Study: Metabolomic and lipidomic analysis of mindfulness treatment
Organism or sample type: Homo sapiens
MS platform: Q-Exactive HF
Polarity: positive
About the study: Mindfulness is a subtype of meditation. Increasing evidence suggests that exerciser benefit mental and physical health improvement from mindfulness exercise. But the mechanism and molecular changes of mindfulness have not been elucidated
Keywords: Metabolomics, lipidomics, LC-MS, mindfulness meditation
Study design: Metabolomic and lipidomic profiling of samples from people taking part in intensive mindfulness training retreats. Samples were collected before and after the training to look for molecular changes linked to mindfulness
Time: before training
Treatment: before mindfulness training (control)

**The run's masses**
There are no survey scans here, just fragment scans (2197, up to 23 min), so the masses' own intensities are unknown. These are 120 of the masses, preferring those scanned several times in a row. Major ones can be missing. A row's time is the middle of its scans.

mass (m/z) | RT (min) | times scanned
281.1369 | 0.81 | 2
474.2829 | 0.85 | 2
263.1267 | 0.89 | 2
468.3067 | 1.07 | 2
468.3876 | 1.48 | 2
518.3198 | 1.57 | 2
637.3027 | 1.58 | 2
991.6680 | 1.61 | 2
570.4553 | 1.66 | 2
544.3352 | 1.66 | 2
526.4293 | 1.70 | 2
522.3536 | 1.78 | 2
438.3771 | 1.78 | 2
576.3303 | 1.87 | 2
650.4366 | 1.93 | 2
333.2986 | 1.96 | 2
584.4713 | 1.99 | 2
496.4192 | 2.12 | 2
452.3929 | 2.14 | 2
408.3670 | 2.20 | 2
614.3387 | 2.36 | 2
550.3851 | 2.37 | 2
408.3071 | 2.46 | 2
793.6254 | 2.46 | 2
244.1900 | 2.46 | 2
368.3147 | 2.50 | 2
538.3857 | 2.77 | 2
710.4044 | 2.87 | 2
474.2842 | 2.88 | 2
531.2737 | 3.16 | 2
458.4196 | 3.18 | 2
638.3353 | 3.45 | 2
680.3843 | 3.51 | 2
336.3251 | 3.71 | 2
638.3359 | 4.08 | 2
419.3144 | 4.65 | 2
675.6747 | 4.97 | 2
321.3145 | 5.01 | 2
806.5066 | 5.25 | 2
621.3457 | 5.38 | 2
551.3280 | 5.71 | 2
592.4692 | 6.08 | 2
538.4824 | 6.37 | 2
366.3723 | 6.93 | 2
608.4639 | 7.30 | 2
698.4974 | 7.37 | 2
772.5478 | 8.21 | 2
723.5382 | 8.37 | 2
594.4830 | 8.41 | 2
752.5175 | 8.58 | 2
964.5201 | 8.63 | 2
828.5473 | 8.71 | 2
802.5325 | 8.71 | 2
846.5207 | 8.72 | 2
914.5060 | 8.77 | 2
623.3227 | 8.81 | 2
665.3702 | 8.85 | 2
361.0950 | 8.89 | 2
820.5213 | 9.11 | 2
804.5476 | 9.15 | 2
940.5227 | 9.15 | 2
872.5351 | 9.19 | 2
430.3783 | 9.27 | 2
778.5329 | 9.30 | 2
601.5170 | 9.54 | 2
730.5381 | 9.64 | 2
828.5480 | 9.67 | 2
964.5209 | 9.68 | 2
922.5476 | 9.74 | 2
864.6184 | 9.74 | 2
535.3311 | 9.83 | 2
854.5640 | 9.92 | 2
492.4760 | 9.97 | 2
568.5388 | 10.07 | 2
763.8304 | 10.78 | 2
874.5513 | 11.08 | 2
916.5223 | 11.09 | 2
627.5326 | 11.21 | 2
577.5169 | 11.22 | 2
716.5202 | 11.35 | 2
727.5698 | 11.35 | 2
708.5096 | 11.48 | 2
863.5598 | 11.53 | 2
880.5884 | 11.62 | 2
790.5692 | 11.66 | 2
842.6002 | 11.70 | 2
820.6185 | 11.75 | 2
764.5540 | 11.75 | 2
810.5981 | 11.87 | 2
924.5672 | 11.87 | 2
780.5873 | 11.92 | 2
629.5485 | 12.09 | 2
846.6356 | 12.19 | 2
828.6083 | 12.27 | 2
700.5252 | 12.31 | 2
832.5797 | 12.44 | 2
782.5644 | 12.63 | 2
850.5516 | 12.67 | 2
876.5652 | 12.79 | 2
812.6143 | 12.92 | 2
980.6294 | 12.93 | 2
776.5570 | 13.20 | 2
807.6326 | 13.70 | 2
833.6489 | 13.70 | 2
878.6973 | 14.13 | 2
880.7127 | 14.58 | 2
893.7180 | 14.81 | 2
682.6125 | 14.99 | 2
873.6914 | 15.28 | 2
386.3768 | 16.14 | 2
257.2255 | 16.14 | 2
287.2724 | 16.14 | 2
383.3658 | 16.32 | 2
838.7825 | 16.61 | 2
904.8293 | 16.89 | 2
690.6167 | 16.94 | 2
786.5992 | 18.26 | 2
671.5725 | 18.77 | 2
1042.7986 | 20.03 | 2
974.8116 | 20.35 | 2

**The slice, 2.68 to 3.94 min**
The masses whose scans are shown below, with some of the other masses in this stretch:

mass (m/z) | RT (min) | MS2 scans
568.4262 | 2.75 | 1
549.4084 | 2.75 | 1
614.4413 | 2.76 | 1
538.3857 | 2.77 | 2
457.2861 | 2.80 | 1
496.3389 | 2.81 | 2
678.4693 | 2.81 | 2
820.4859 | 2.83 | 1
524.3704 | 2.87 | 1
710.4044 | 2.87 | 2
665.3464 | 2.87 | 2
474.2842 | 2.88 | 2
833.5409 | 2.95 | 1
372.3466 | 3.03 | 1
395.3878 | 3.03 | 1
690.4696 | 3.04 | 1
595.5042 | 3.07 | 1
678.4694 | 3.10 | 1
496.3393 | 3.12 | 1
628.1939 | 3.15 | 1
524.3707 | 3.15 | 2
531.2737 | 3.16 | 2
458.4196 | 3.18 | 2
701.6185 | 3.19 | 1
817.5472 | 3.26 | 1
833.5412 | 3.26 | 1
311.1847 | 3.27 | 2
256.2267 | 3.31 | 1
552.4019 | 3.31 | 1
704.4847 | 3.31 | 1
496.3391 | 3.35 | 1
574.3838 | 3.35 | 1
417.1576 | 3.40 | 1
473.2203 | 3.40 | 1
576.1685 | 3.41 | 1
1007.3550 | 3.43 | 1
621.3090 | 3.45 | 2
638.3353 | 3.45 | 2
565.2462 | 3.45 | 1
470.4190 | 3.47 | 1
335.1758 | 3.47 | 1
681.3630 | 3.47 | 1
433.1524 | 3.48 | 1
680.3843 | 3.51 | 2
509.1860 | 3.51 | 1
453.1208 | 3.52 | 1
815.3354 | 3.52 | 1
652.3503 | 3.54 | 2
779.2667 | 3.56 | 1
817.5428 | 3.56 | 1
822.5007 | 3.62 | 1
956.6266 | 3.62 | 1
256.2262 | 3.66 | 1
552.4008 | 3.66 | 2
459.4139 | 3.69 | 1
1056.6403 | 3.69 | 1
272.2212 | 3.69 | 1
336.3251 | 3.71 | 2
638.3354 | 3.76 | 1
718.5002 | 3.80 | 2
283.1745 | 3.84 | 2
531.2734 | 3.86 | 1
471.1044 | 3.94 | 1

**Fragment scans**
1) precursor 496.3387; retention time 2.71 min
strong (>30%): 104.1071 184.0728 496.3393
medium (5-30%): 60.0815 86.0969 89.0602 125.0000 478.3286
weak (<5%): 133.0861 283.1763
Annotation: lysophosphatidylcholine; LPC 16:0; C24H50NO7P; [M+H]+.
Peaks: 496.3393 = precursor; 478.3286 = C24H49NO6P+ loss of H2O; 184.0728 = C5H15NO4P+; 125.0000 = C2H6O4P+; 104.1071 = C5H14NO+; 86.0969 = C5H12N+; 60.0815 = C3H10N+

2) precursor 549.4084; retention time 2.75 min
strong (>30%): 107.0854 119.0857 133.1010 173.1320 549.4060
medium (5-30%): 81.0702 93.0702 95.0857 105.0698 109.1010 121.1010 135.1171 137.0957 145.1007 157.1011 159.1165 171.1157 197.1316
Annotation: Formula candidates: C40H53O+ 0.57; C35H58NaOS+ 0.19; C28H57N2O8+ 0.16. Assuming C40H53O+: fragment formulas: 173.1320 C13H17+, 159.1165 C12H15+, 157.1011 C12H13+, 145.1007 C11H13+, 137.0957 C9H13O+, 135.1171 C10H15+, 133.1010 C10H13+, 121.1010 C9H13+, 119.0857 C9H11+, 109.1010 C8H13+, 107.0854 C8H11+, 105.0698 C8H9+, 95.0857 C7H11+, 93.0702 C7H9+, 81.0702 C6H9+.

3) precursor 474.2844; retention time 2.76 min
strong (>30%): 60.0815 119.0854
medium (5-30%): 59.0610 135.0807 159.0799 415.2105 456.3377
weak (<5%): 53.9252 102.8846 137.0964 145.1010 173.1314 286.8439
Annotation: By mass alone: 135.0807 C9H11O+, 119.0854 C9H11+, 60.0815 C3H10N+, 59.0610 C2H7N2+.

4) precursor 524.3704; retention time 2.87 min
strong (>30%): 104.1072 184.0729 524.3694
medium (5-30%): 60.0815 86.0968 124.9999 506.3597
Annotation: LPC 18:0, C26H54NO7P, [M+H]+; lysophosphatidylcholine by its class-specific fragments.
Peaks: 524.3694 = precursor; 506.3597 = C26H53NO6P+ loss of H2O; 184.0729 = C5H15NO4P+; 124.9999 = C2H6O4P+; 104.1072 = C5H14NO+; 86.0968 = C5H12N+; 60.0815 = C3H10N+

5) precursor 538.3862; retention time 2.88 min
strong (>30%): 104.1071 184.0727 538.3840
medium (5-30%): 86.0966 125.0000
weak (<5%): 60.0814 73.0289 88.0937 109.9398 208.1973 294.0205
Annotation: lysophosphatidylcholine; LPC 19:0; C27H56NO7P; [M+H]+.
Peaks: 538.3840 = precursor; 184.0727 = C5H15NO4P+; 125.0000 = C2H6O4P+; 104.1071 = C5H14NO+; 86.0966 = C5H12N+; 60.0814 = C3H10N+

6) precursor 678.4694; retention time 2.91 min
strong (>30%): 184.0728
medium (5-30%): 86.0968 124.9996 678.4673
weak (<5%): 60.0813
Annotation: Composition C35H69NO9P+; not identified further. Estimated probability 0.98. Likely class: Glycerophospholipids.
Peaks: 678.4673 = precursor; 184.0728 = C5H15NO4P+; 124.9996 = C2H6O4P+; 86.0968 = C5H12N+

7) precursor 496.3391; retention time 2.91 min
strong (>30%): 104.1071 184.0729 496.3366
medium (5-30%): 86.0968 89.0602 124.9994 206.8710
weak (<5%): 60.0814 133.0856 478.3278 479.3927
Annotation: Level 3: LPC 16:0 | C24H50NO7P | [M+H]+.
Peaks: 496.3366 = precursor; 478.3278 = C24H49NO6P+ loss of H2O; 184.0729 = C5H15NO4P+; 124.9994 = C2H6O4P+; 104.1071 = C5H14NO+; 86.0968 = C5H12N+

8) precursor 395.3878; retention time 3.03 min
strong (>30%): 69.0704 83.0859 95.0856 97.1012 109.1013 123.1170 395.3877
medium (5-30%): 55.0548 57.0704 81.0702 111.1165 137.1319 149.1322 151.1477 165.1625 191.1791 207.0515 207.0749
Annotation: Ion C26H51O2+, likely [M+H]+ of C26H50O2; structure open. This scan alone may not settle the call. Estimated probability 0.71.
Peaks: 395.3877 = precursor; 191.1791 = C14H23+; 151.1477 = C11H19+; 149.1322 = C11H17+; 137.1319 = C10H17+; 123.1170 = C9H15+; 111.1165 = C8H15+; 109.1013 = C8H13+; 97.1012 = C7H13+; 95.0856 = C7H11+; 83.0859 = C6H11+; 81.0702 = C6H9+; 69.0704 = C5H9+; 57.0704 = C4H9+; 55.0548 = C4H7+

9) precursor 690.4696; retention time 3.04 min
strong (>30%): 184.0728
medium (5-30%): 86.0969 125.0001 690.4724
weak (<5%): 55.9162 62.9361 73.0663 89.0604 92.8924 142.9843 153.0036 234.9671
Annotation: By mass alone: 86.0969 C5H12N+. Formula candidates: C36H69NO9P+ 0.26.

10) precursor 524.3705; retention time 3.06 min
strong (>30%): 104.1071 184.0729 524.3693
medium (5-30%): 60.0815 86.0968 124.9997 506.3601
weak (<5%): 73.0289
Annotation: Lipid: LPC 18:0 (C26H54NO7P, [M+H]+).
Peaks: 524.3693 = precursor; 506.3601 = C26H53NO6P+ loss of H2O; 184.0729 = C5H15NO4P+; 124.9997 = C2H6O4P+; 104.1071 = C5H14NO+; 86.0968 = C5H12N+; 60.0815 = C3H10N+

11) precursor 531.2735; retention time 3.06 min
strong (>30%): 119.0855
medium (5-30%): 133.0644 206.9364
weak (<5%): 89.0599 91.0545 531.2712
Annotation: By mass alone: 119.0855 C9H11+. Formula candidates: C28H44NaO6S+ 0.10.

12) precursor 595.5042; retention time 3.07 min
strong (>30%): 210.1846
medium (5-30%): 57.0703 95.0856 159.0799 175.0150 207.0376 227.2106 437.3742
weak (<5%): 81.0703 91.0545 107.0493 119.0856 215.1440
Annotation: By mass alone: 95.0856 C7H11+, 57.0703 C4H9+.

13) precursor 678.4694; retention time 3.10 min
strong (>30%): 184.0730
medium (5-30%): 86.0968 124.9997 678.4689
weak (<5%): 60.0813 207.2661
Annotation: Composition C35H69NO9P+; not identified further. Estimated probability 0.98. Likely class: Glycerophospholipids.
Peaks: 678.4689 = precursor; 184.0730 = C5H15NO4P+; 124.9997 = C2H6O4P+; 86.0968 = C5H12N+

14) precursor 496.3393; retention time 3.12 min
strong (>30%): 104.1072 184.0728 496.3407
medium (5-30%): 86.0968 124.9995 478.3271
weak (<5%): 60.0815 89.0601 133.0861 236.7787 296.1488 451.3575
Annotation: LPC 16:0, C24H50NO7P, [M+H]+; lysophosphatidylcholine by its class-specific fragments. Branching and the place of the chain on the backbone are not determined.
Peaks: 496.3407 = precursor; 184.0728 = C5H15NO4P+; 124.9995 = C2H6O4P+; 104.1072 = C5H14NO+; 86.0968 = C5H12N+

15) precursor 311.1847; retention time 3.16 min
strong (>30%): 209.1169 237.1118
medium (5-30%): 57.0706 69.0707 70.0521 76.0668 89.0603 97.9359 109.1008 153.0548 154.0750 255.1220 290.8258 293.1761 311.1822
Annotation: Tentative composition C17H27O5+. Estimated probability 0.83.
Peaks: 311.1822 = precursor; 255.1220 = C13H19O5+ loss of C4H8; 237.1118 = C13H17O4+ loss of C4H10O; 209.1169 = C12H17O3+; 153.0548 = C8H9O3+; 109.1008 = C8H13+; 69.0707 = C5H9+; 57.0706 = C4H9+

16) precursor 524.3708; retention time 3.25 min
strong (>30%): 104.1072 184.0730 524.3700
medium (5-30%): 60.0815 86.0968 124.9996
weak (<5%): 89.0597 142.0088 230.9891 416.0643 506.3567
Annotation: Fragments are those of a lysophosphatidylcholine. Mass fits LPC 18:0, C26H54NO7P, as [M+H]+.
Peaks: 524.3700 = precursor; 184.0730 = C5H15NO4P+; 124.9996 = C2H6O4P+; 104.1072 = C5H14NO+; 86.0968 = C5H12N+; 60.0815 = C3H10N+

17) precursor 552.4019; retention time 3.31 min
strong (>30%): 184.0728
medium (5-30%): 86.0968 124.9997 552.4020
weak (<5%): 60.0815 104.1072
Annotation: Fragments are those of a lysophosphatidylcholine. Mass fits LPC 20:0, C28H58NO7P, as [M+H]+. Branching and the place of the chain on the backbone are not determined.
Peaks: 552.4020 = precursor; 184.0728 = C5H15NO4P+; 124.9997 = C2H6O4P+; 104.1072 = C5H14NO+; 86.0968 = C5H12N+

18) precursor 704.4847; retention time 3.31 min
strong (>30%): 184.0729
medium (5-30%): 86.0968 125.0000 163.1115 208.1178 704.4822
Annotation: Formula candidates: C37H71NO9P+ 0.74. Top candidate: [M+H]+ of C37H70NO9P. Assuming C37H71NO9P+: assigned product ions: 208.1178 C8H18NO5+, 184.0729 C5H15NO4P+, 163.1115 C11H15O+, 125.0000 C2H6O4P+, 86.0968 C5H12N+.

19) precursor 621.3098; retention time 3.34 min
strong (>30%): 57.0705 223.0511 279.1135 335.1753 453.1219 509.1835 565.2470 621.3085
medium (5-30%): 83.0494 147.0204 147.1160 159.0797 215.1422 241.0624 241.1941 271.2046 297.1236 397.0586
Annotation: Ion C33H51O7P2+, likely [M+H]+ of C33H50O7P2; structure open. Estimated probability 0.98. Likely class: Benzene and substituted derivatives.
Peaks: 621.3085 = precursor; 565.2470 = C29H43O7P2+ loss of C4H8; 509.1835 = C25H35O7P2+; 453.1219 = C21H27O7P2+; 335.1753 = C12H33O6P2+; 279.1135 = C15H20O3P+; 241.0624 = C11H14O4P+; 223.0511 = C11H12O3P+; 215.1422 = C15H19O+; 159.0797 = C11H11O+; 147.1160 = C11H15+; 147.0204 = C5H8O3P+; 83.0494 = C5H7O+; 57.0705 = C4H9+

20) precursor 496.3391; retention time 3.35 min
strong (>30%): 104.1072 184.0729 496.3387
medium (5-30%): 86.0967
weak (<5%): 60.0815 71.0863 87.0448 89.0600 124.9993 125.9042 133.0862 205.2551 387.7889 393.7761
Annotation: Fragments are those of a lysophosphatidylcholine. Mass fits LPC 16:0, C24H50NO7P, as [M+H]+.
Peaks: 496.3387 = precursor; 184.0729 = C5H15NO4P+; 104.1072 = C5H14NO+; 86.0967 = C5H12N+; 60.0815 = C3H10N+

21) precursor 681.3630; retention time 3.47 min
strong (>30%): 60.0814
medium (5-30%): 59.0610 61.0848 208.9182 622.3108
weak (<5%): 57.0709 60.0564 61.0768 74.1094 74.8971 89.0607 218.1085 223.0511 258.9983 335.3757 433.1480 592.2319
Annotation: By mass alone: 60.0814 C3H10N+, 59.0610 C2H7N2+.

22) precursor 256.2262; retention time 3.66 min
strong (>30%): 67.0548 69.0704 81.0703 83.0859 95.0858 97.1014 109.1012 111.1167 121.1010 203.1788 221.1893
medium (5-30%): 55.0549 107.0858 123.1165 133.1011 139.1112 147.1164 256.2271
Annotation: Composition C15H30NO2+; not identified further. Estimated probability 1.00.
Peaks: 256.2271 = precursor; 221.1893 = C15H25O+ loss of H2O + NH3; 203.1788 = C15H23+ loss of 2 H2O + NH3; 139.1112 = C9H15O+; 133.1011 = C10H13+; 123.1165 = C9H15+; 121.1010 = C9H13+; 111.1167 = C8H15+; 109.1012 = C8H13+; 107.0858 = C8H11+; 97.1014 = C7H13+; 95.0858 = C7H11+; 83.0859 = C6H11+; 81.0703 = C6H9+; 69.0704 = C5H9+; 67.0548 = C5H7+; 55.0549 = C4H7+

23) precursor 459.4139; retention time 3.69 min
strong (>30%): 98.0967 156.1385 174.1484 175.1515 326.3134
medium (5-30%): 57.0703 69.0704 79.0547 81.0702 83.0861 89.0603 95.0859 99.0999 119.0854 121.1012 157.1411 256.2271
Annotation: By mass alone: 156.1385 C9H18NO+, 121.1012 C9H13+, 119.0854 C9H11+, 98.0967 C6H12N+, 95.0859 C7H11+, 89.0603 C4H9O2+, 83.0861 C6H11+, 81.0702 C6H9+, 79.0547 C6H7+, 69.0704 C5H9+, 57.0703 C4H9+.

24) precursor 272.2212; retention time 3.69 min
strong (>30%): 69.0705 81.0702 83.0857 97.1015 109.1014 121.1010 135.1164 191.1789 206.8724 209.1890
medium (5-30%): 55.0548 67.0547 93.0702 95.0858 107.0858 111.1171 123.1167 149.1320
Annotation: Composition C15H30NO3+; not identified further. Estimated probability 1.00.
Peaks: 191.1789 = C14H23+; 149.1320 = C11H17+; 135.1164 = C10H15+; 123.1167 = C9H15+; 121.1010 = C9H13+; 111.1171 = C8H15+; 109.1014 = C8H13+; 107.0858 = C8H11+; 97.1015 = C7H13+; 95.0858 = C7H11+; 93.0702 = C7H9+; 83.0857 = C6H11+; 81.0702 = C6H9+; 69.0705 = C5H9+; 67.0547 = C5H7+; 55.0548 = C4H7+

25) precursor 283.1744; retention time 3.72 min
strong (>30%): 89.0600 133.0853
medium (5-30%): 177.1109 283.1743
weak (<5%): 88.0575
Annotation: Hexaethylene glycol, OCCOCCOCCOCCOCCOCCO or a close isomer (C12H26O7, [M+H]+). Estimated probability 0.94. Likely class: Organooxygen compounds.
Candidates for C12H26O7 [M+H]+, with the chance of each: Hexaethylene glycol, OCCOCCOCCOCCOCCOCCO (47%); none of these (53%)
Peaks: 283.1743 = precursor; 133.0853 = C6H13O3+; 89.0600 = C4H9O2+

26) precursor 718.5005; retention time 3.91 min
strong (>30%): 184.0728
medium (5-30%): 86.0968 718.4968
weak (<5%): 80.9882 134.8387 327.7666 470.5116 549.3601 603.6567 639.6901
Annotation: Tentative composition C38H73NO9P+. Estimated probability 0.72.
Peaks: 718.4968 = precursor; 184.0728 = C5H15NO4P+; 86.0968 = C5H12N+

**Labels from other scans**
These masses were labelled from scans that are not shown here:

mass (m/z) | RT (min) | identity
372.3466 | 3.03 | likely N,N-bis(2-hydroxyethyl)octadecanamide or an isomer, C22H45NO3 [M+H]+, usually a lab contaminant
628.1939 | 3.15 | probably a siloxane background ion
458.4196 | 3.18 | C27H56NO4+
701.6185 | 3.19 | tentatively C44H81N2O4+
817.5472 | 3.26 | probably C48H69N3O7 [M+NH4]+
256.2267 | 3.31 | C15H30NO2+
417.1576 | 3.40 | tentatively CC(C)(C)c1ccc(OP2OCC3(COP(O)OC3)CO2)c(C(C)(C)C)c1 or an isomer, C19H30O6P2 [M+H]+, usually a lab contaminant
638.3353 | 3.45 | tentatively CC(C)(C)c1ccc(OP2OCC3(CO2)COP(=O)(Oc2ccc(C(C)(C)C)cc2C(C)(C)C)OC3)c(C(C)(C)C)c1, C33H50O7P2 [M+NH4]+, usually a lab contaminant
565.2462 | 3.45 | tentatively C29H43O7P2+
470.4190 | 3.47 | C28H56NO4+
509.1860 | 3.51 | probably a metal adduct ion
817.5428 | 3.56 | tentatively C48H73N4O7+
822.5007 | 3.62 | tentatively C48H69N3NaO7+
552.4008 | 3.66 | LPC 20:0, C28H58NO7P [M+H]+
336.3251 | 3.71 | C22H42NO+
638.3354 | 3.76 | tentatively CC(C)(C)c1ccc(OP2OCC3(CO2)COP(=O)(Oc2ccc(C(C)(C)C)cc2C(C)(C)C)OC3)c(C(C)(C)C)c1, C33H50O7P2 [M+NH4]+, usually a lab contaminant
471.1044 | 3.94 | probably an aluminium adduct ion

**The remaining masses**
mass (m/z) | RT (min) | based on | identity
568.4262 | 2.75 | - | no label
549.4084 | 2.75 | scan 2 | no label
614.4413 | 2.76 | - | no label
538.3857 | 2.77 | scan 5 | LPC 19:0, C27H56NO7P [M+H]+
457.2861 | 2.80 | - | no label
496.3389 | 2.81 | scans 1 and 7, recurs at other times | LPC 16:0, C24H50NO7P [M+H]+ (perhaps background, or a peak's tail)
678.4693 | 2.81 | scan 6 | C35H69NO9P+
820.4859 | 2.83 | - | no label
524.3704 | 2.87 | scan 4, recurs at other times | LPC 18:0, C26H54NO7P [M+H]+ (perhaps background, or a peak's tail)
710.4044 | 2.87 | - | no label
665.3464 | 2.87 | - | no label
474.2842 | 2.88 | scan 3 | no label
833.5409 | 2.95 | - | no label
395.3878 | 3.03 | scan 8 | probably C26H50O2 [M+H]+
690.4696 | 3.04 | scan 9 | no label
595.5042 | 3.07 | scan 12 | no label
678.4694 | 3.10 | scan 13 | C35H69NO9P+
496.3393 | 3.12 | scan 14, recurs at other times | LPC 16:0, C24H50NO7P [M+H]+ (perhaps background, or a peak's tail)
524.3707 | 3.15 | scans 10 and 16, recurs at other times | LPC 18:0, C26H54NO7P [M+H]+ (perhaps background, or a peak's tail)
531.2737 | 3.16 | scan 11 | no label
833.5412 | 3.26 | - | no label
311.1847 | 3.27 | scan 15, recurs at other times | tentatively C17H27O5+ (perhaps background, or a peak's tail)
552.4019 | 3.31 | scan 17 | LPC 20:0, C28H58NO7P [M+H]+
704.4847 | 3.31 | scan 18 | no label
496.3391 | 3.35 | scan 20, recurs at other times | LPC 16:0, C24H50NO7P [M+H]+ (perhaps background, or a peak's tail)
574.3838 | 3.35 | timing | probably [M+Na]+ of the molecule that gives 552.4019 (LPC 20:0)
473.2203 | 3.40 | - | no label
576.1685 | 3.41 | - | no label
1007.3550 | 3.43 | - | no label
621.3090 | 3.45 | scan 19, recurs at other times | probably C33H50O7P2 [M+H]+ (perhaps background, or a peak's tail)
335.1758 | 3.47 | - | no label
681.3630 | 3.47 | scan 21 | no label
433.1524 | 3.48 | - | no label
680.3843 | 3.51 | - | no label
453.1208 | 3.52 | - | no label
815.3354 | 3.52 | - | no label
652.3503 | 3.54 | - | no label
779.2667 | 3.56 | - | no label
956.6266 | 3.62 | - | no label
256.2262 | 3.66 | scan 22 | C15H30NO2+
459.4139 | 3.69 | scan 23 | no label
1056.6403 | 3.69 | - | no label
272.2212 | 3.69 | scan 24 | C15H30NO3+
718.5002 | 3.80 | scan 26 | tentatively C38H73NO9P+
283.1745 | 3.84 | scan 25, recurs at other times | Hexaethylene glycol or an isomer, C12H26O7 [M+H]+, usually a lab contaminant (perhaps background, or a peak's tail)
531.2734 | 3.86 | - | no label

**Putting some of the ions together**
- At 3.31 min, 2 masses probably come from one molecule, LPC 20:0 (C28H58NO7P): 552.4019 [M+H]+ and 574.3838 [M+Na]+.